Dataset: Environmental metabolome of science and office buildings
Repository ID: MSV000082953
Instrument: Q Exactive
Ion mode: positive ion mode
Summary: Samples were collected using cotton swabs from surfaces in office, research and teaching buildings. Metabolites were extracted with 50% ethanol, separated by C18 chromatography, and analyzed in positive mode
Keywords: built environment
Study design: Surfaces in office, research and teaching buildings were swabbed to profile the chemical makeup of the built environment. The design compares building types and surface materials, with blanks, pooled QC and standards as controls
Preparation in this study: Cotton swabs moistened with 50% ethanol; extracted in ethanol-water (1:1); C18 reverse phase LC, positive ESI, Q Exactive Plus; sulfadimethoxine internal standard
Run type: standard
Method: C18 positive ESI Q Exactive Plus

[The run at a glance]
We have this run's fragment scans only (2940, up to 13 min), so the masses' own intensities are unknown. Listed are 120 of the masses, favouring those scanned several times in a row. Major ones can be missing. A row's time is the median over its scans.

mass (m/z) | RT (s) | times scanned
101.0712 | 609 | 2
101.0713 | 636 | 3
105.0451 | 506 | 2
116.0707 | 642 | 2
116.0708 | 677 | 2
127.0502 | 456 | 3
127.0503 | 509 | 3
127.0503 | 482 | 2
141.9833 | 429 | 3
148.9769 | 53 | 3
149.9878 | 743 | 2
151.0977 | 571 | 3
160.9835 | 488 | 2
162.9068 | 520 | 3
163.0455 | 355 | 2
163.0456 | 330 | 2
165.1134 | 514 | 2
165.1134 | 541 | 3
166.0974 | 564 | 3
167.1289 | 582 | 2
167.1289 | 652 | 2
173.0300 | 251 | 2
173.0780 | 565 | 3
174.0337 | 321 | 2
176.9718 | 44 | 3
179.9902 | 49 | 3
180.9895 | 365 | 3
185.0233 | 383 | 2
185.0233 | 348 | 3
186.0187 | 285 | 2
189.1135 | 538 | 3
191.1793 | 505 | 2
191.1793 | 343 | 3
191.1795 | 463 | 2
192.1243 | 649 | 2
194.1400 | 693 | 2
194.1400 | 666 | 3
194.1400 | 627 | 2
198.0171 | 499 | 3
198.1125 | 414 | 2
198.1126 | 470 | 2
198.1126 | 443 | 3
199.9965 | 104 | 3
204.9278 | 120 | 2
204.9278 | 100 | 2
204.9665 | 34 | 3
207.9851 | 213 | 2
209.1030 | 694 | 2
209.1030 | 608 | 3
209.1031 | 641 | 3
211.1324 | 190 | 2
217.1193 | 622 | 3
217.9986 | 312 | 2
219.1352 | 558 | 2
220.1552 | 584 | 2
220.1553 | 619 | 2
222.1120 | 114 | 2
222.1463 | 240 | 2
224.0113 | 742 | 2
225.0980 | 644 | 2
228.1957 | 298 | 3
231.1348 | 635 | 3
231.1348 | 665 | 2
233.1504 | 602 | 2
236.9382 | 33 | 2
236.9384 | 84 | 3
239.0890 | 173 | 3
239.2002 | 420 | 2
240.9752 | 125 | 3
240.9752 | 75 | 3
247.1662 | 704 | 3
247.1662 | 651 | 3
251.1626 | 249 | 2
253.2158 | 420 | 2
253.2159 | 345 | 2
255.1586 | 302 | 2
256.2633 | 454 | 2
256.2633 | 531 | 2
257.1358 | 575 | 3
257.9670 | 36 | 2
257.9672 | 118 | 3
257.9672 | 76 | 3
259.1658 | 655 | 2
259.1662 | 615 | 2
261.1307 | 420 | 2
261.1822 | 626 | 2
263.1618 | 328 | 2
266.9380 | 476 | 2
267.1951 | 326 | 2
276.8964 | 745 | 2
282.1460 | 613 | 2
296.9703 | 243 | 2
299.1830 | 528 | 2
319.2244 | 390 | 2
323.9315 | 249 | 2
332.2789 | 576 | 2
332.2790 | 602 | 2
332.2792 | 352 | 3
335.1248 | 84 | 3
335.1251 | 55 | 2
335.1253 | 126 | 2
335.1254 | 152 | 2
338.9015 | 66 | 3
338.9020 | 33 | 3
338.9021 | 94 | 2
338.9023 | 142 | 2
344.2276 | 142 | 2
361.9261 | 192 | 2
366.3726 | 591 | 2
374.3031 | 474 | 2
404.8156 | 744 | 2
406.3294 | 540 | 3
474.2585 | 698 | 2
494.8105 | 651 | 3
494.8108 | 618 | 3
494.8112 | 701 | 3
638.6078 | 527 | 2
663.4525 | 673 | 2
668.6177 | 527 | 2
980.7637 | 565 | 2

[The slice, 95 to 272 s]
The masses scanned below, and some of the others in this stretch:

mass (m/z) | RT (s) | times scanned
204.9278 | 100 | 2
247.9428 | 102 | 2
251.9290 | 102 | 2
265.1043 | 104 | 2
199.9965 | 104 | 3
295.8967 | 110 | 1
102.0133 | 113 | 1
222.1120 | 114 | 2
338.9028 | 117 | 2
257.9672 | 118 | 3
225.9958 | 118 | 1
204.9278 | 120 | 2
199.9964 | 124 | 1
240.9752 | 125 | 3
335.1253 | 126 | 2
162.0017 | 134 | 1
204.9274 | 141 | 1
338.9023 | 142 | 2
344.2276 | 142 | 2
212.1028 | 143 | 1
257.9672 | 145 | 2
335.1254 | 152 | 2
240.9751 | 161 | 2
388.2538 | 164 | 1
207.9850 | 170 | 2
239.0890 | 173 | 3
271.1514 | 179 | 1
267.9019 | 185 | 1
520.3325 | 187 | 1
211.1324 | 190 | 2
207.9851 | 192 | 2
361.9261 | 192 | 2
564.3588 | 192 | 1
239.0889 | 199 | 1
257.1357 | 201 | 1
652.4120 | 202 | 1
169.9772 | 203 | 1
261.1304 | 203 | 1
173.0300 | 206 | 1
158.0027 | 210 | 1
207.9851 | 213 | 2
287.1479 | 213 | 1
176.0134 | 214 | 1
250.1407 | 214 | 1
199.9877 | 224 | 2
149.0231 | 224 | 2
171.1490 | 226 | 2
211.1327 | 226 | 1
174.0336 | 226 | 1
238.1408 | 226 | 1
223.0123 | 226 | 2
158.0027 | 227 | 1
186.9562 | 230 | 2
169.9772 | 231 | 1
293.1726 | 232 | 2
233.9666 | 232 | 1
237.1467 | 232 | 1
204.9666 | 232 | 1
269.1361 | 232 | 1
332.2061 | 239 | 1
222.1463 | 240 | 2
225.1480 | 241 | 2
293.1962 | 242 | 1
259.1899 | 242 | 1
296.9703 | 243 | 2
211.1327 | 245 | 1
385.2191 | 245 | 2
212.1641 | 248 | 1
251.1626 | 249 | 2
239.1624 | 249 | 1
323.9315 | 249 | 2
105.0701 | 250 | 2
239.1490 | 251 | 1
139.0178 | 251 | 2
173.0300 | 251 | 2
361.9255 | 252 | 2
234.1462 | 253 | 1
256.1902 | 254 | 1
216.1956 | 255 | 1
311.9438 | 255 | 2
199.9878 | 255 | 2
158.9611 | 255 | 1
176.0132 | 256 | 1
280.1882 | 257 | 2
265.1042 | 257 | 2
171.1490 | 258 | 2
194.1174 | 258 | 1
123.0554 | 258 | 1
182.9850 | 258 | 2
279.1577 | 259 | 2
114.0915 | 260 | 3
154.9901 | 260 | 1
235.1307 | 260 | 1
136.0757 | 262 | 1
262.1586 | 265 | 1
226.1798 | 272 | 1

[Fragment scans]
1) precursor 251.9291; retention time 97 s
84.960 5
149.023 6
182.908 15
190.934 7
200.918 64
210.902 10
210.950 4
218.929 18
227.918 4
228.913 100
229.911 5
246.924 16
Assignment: Reads as inorganic or metal-containing ion. (p = 0.80)

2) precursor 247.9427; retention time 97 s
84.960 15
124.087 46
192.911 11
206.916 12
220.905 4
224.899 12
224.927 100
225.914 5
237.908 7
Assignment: Reads as inorganic or metal-containing ion. (p = 0.80)

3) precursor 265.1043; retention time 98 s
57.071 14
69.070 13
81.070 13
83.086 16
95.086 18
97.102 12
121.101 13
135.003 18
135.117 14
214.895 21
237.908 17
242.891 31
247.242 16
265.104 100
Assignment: Ion formula probably C12H18NaO5+. This scan alone may not settle the call. (p = 0.70).
Assigned peaks:
m/z 265.104 precursor
m/z 135.117 C10H15+
m/z 121.101 C9H13+
m/z 97.102 C7H13+
m/z 95.086 C7H11+
m/z 83.086 C6H11+
m/z 81.070 C6H9+
m/z 69.070 C5H9+
m/z 57.071 C4H9+

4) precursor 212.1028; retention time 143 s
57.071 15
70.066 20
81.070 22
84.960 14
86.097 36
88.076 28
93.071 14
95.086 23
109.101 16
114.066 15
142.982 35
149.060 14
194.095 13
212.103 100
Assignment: Ion formula probably C9H14N3O3+. The call may need more than this one scan. (p = 0.80).
Assigned peaks:
m/z 212.103 precursor
m/z 114.066 C4H8N3O+ (loss of C5H6O2)
m/z 109.101 C8H13+
m/z 95.086 C7H11+
m/z 93.071 C7H9+
m/z 88.076 C4H10NO+
m/z 86.097 C5H12N+
m/z 81.070 C6H9+
m/z 70.066 C4H8N+
m/z 57.071 C4H9+

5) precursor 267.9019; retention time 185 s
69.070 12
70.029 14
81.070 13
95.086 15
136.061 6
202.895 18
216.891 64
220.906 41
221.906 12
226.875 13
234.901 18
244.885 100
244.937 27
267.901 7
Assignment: Unassigned.

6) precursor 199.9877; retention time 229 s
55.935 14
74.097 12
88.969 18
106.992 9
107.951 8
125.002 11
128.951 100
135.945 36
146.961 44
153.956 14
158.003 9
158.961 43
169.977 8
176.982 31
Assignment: Reads as inorganic or metal-containing ion. (p = 0.80)

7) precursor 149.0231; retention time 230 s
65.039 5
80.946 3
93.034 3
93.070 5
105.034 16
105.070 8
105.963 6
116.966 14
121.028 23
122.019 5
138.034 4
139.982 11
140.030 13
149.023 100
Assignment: The ion is C8H5O3+.

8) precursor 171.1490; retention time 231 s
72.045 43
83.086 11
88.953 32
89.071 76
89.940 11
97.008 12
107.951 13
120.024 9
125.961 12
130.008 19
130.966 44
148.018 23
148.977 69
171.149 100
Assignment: Tentatively 3-Cyclohexyl-1,1-dimethylurea, CN(C)C(=O)NC1CCCCC1 (C9H18N2O, [M+H]+).

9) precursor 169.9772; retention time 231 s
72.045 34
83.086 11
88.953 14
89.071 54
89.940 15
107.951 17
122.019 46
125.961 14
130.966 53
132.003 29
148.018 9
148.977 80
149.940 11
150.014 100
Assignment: No annotation.

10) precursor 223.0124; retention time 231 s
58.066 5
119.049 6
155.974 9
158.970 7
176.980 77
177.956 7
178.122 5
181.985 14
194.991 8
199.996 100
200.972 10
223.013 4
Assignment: Reads as inorganic or metal-containing ion. This scan alone may not settle the call. (p = 0.78)

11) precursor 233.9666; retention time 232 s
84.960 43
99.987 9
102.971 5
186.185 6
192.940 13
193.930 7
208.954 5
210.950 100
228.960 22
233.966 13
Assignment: Reads as inorganic or metal-containing ion. (p = 0.80)

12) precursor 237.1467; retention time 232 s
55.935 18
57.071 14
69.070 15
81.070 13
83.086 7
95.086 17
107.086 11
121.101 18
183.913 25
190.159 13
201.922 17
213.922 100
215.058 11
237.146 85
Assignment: Ion formula probably C12H22NaO3+.

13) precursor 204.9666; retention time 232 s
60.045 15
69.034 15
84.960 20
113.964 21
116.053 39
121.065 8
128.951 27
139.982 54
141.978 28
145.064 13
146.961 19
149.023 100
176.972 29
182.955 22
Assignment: Losses from the precursor: CO to 176.972.

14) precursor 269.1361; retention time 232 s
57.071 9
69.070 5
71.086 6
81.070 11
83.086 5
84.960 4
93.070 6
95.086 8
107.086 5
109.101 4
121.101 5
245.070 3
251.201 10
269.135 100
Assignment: Ion C12H22NaO5+, likely [M+Na]+ of C12H22O5; structure open. Another ion of the same compound would help confirm this. (p = 0.77).
Assigned peaks:
m/z 269.135 precursor
m/z 121.101 C9H13+
m/z 109.101 C8H13+
m/z 107.086 C8H11+
m/z 95.086 C7H11+
m/z 93.070 C7H9+
m/z 83.086 C6H11+
m/z 81.070 C6H9+
m/z 71.086 C5H11+
m/z 69.070 C5H9+
m/z 57.071 C4H9+

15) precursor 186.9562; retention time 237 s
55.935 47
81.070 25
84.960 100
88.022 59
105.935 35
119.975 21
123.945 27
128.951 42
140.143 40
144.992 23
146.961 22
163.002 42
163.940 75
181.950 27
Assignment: Reads as inorganic or metal-containing ion. (p = 0.80)

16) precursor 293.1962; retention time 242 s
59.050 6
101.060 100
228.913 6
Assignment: The ion is C14H29O6+. (p = 0.99).
Assigned peaks:
m/z 101.060 C5H9O2+
m/z 59.050 C3H7O+

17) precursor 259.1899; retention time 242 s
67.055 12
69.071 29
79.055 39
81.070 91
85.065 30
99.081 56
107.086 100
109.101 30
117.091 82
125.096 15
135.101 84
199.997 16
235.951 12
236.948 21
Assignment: Ion C14H27O4+, likely [M+H]+ of C14H26O4; structure open. (p = 0.91).
Assigned peaks:
m/z 135.101 C6H15O3+
m/z 125.096 C8H13O+
m/z 117.091 C6H13O2+
m/z 109.101 C8H13+
m/z 107.086 C8H11+
m/z 99.081 C6H11O+
m/z 85.065 C5H9O+
m/z 81.070 C6H9+
m/z 79.055 C6H7+
m/z 69.071 C5H9+
m/z 67.055 C5H7+

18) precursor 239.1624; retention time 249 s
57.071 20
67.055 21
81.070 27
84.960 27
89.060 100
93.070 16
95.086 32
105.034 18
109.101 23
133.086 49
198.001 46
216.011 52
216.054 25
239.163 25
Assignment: The ion is C14H23O3+. (p = 0.92).
Assigned peaks:
m/z 239.163 precursor
m/z 109.101 C8H13+
m/z 105.034 C7H5O+
m/z 95.086 C7H11+
m/z 93.070 C7H9+
m/z 81.070 C6H9+
m/z 67.055 C5H7+
m/z 57.071 C4H9+

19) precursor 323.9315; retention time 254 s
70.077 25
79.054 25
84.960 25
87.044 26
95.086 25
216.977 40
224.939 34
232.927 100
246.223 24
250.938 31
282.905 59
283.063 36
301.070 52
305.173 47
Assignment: Low-mass fragments fit 95.086 C7H11+, 87.044 C4H7O2+, 79.054 C6H7+.

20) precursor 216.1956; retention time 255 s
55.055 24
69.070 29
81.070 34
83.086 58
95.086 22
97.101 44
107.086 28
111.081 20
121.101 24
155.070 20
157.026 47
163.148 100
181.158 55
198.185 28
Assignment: The ion is C12H26NO2+. (p = 1.00).
Assigned peaks:
m/z 198.185 C12H24NO+ (loss of H2O)
m/z 181.158 C12H21O+ (loss of H2O + NH3)
m/z 163.148 C12H19+ (loss of 2 H2O + NH3)
m/z 121.101 C9H13+
m/z 111.081 C7H11O+
m/z 107.086 C8H11+
m/z 97.101 C7H13+
m/z 95.086 C7H11+
m/z 83.086 C6H11+
m/z 81.070 C6H9+
m/z 69.070 C5H9+
m/z 55.055 C4H7+

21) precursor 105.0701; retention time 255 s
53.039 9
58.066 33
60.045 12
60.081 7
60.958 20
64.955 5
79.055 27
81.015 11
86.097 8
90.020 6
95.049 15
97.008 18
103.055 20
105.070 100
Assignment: Low-mass fragments fit 103.055 C8H7+, 79.055 C6H7+, 53.039 C4H5+.

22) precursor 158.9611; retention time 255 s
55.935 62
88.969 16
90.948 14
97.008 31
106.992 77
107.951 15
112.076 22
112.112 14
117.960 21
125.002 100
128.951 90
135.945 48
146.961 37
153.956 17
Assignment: Reads as iron adduct ion (FeC3H5NO3+). (p = 0.95)

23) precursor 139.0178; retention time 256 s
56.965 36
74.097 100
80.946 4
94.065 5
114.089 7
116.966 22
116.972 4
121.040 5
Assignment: No annotation.

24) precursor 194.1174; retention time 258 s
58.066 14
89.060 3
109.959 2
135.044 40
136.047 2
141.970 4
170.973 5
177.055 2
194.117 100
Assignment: Tentatively (4-carboxyphenyl)methyl-trimethylazanium, C[N+](C)(C)Cc1ccc(C(=O)O)cc1 or a related isomer (C11H16NO2, [M]+). (p = 0.51).
Ranked candidates for C11H16NO2 [M]+:
(4-carboxyphenyl)methyl-trimethylazanium, C[N+](C)(C)Cc1ccc(C(=O)O)cc1, p=0.33
(3-carboxyphenyl)methyl-trimethylazanium, C[N+](C)(C)Cc1cccc(C(=O)O)c1, p=0.06
something else, p=0.61
Assigned peaks:
m/z 194.117 precursor
m/z 135.044 C8H7O2+ (loss of C3H9N)
m/z 58.066 C3H8N+

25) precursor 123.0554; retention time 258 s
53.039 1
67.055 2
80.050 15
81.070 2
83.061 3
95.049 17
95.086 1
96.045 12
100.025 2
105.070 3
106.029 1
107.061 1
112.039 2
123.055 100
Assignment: The ion is C6H7N2O+. (p = 1.00).
Assigned peaks:
m/z 123.055 precursor
m/z 106.029 C6H4NO+ (loss of NH3)
m/z 96.045 C5H6NO+ (loss of HCN)
m/z 80.050 C5H6N+ (loss of HNCO)
m/z 67.055 C5H7+ (loss of CN2O)
m/z 53.039 C4H5+ (loss of C2H2N2O)

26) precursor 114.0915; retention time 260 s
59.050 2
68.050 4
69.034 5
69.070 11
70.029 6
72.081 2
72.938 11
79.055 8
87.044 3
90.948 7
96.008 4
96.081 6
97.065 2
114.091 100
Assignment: The ion is C6H12NO+. (p = 1.00).
Assigned peaks:
m/z 114.091 precursor
m/z 97.065 C6H9O+ (loss of NH3)
m/z 96.081 C6H10N+ (loss of H2O)
m/z 79.055 C6H7+ (loss of H2O + NH3)
m/z 72.081 C4H10N+ (loss of C2H2O)
m/z 70.029 C3H4NO+ (loss of C3H8)
m/z 69.070 C5H9+ (loss of CH3NO)
m/z 69.034 C4H5O+ (loss of C2H7N)
m/z 68.050 C4H6N+ (loss of C2H6O)
m/z 59.050 C3H7O+ (loss of C3H5N)

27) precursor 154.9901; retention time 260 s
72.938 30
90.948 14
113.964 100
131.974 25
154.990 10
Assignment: Reads as inorganic or metal-containing ion. (p = 0.80)

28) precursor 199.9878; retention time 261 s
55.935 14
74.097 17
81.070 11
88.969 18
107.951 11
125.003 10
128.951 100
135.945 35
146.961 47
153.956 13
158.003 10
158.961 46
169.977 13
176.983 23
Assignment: Reads as inorganic or metal-containing ion. (p = 0.80)

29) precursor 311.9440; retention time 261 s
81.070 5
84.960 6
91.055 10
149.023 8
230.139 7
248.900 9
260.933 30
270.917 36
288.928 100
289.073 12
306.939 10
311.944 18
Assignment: Reads as inorganic or metal-containing ion. (p = 0.80)

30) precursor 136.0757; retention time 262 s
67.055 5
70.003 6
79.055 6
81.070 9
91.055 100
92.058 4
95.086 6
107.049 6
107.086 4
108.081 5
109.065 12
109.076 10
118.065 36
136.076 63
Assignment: The ion is C8H10NO+. (p = 1.00).
Assigned peaks:
m/z 136.076 precursor
m/z 118.065 C8H8N+ (loss of H2O)
m/z 109.065 C7H9O+ (loss of HCN)
m/z 108.081 C7H10N+ (loss of CO)
m/z 107.049 C7H7O+ (loss of CH3N)
m/z 91.055 C7H7+ (loss of CH3NO)
m/z 81.070 C6H9+ (loss of C2HNO)
m/z 79.055 C6H7+ (loss of C2H3NO)
m/z 67.055 C5H7+ (loss of C3H3NO)

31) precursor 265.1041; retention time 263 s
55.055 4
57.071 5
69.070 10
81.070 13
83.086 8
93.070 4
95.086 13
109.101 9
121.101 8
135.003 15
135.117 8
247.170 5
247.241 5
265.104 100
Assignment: Low-mass fragments fit 135.117 C10H15+, 121.101 C9H13+, 109.101 C8H13+, 95.086 C7H11+, 93.070 C7H9+, 83.086 C6H11+, 81.070 C6H9+, 69.070 C5H9+, 57.071 C4H9+, 55.055 C4H7+.

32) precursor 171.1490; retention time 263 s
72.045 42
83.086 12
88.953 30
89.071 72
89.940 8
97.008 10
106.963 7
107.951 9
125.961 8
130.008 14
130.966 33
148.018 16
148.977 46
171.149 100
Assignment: Tentatively 3-Cyclohexyl-1,1-dimethylurea, CN(C)C(=O)NC1CCCCC1 (C9H18N2O, [M+H]+).

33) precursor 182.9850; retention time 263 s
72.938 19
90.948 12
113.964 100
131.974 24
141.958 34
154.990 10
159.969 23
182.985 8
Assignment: Reads as inorganic or metal-containing ion. (p = 0.80)

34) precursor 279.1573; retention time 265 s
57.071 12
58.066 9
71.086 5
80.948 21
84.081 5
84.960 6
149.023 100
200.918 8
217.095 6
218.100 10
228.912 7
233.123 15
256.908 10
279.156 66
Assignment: Low-mass fragments fit 84.081 C5H10N+, 71.086 C5H11+, 58.066 C3H8N+, 57.071 C4H9+. Candidate ion formulas, none certain: C10H24N4O3P+, score 0.11.

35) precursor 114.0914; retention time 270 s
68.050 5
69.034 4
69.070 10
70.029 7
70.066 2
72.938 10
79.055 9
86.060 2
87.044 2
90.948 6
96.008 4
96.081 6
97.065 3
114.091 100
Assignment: Ion C6H12NO+, likely [M+H]+ of C6H11NO; structure open. (p = 0.75).
Ranked candidates:
Caprolactam, OC1=NCCCCC1 as [M+H]+, p=0.33
Aminocaproic acid, NCCCCCC(=O)O as [M+H-H2O]+, p=0.04
something else, p=0.63
Assigned peaks:
m/z 114.091 precursor
m/z 97.065 C6H9O+ (loss of NH3)
m/z 96.081 C6H10N+ (loss of H2O)
m/z 86.060 C4H8NO+ (loss of C2H4)
m/z 79.055 C6H7+ (loss of H2O + NH3)
m/z 70.066 C4H8N+ (loss of C2H4O)
m/z 70.029 C3H4NO+ (loss of C3H8)
m/z 69.070 C5H9+ (loss of CH3NO)
m/z 69.034 C4H5O+ (loss of C2H7N)
m/z 68.050 C4H6N+ (loss of C2H6O)

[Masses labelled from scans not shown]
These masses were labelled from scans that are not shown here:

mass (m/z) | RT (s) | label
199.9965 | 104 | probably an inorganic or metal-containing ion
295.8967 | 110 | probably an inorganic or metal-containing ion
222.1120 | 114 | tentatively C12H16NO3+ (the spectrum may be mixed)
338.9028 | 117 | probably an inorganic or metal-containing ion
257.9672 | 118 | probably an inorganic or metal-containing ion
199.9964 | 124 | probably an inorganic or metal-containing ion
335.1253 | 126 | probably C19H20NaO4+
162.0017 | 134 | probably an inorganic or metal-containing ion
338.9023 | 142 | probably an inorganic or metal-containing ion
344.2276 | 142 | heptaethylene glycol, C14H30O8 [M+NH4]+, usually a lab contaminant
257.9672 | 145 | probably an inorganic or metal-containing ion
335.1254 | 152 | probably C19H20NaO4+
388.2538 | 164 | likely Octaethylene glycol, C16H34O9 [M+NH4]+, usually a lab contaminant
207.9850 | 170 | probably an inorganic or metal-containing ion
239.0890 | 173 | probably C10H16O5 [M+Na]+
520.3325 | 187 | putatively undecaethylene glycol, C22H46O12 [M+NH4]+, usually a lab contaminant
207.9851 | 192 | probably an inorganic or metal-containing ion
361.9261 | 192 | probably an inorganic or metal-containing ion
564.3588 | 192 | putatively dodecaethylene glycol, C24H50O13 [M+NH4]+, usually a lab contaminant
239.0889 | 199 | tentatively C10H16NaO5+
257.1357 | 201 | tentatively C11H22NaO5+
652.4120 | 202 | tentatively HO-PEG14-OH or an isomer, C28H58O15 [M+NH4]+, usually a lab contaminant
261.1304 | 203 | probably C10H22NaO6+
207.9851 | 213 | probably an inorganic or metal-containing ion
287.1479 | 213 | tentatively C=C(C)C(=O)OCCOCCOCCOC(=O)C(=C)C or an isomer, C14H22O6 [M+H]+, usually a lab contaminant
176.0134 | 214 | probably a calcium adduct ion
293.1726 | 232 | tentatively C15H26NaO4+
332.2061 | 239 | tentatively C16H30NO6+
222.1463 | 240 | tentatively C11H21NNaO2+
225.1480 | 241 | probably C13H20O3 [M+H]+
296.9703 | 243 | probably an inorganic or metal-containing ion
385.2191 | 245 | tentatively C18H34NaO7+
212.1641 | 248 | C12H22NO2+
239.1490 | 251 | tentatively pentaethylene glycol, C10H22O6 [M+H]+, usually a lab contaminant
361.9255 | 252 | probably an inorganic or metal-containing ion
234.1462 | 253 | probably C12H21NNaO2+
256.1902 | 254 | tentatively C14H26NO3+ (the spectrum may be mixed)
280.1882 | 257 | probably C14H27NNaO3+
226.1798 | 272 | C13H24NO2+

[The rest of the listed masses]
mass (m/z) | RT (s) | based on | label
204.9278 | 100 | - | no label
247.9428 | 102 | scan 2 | probably an inorganic or metal-containing ion
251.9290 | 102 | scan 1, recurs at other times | probably an inorganic or metal-containing ion (perhaps background, or a peak's tail)
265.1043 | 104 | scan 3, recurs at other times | tentatively C12H18NaO5+ (perhaps background, or a peak's tail)
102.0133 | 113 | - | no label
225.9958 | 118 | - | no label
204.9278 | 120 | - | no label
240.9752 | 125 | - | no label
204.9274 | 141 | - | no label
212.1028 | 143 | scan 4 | tentatively C9H14N3O3+
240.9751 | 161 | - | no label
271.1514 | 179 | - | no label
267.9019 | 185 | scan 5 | no label
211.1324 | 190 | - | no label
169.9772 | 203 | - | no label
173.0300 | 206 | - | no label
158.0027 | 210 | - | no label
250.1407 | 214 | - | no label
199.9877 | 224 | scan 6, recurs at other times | probably an inorganic or metal-containing ion (perhaps background, or a peak's tail)
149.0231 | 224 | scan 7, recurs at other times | probably C8H5O3+ (perhaps background, or a peak's tail)
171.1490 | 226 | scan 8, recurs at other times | tentatively 3-Cyclohexyl-1,1-dimethylurea, C9H18N2O [M+H]+ (perhaps background, or a peak's tail)
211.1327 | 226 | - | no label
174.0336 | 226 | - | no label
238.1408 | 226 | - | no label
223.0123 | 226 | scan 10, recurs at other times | probably an inorganic or metal-containing ion (perhaps background, or a peak's tail)
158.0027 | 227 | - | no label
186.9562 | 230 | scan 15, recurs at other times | probably an inorganic or metal-containing ion (perhaps background, or a peak's tail)
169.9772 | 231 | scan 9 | no label
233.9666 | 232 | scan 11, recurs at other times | probably an inorganic or metal-containing ion (perhaps background, or a peak's tail)
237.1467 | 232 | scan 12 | tentatively C12H22NaO3+
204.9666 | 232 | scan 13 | no label
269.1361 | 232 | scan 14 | probably C12H22O5 [M+Na]+
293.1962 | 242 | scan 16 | C14H29O6+
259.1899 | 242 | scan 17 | probably C14H26O4 [M+H]+
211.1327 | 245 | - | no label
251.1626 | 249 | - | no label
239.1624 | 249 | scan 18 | C14H23O3+
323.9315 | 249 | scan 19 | no label
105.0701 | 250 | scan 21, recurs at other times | no label (perhaps background, or a peak's tail)
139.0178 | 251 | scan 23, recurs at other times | no label (perhaps background, or a peak's tail)
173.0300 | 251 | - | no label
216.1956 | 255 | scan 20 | C12H26NO2+
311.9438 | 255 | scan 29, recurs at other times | probably an inorganic or metal-containing ion (perhaps background, or a peak's tail)
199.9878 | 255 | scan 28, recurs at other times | probably an inorganic or metal-containing ion (perhaps background, or a peak's tail)
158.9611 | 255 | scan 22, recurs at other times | probably an iron adduct ion (perhaps background, or a peak's tail)
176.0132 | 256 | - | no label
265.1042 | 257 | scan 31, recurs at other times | no label (perhaps background, or a peak's tail)
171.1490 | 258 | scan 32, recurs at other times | tentatively 3-Cyclohexyl-1,1-dimethylurea, C9H18N2O [M+H]+ (perhaps background, or a peak's tail)
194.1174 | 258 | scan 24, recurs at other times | tentatively (4-carboxyphenyl)methyl-trimethylazanium or an isomer, C11H16NO2 [M]+, usually a lab contaminant (perhaps background, or a peak's tail)
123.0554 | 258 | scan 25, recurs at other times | C6H7N2O+ (perhaps background, or a peak's tail)
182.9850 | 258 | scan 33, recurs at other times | probably an inorganic or metal-containing ion (perhaps background, or a peak's tail)
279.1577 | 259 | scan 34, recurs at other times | no label (perhaps background, or a peak's tail)
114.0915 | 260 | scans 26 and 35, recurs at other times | probably C6H11NO [M+H]+ (perhaps background, or a peak's tail)
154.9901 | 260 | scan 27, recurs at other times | probably an inorganic or metal-containing ion (perhaps background, or a peak's tail)
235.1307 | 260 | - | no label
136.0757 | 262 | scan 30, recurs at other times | C8H10NO+ (perhaps background, or a peak's tail)
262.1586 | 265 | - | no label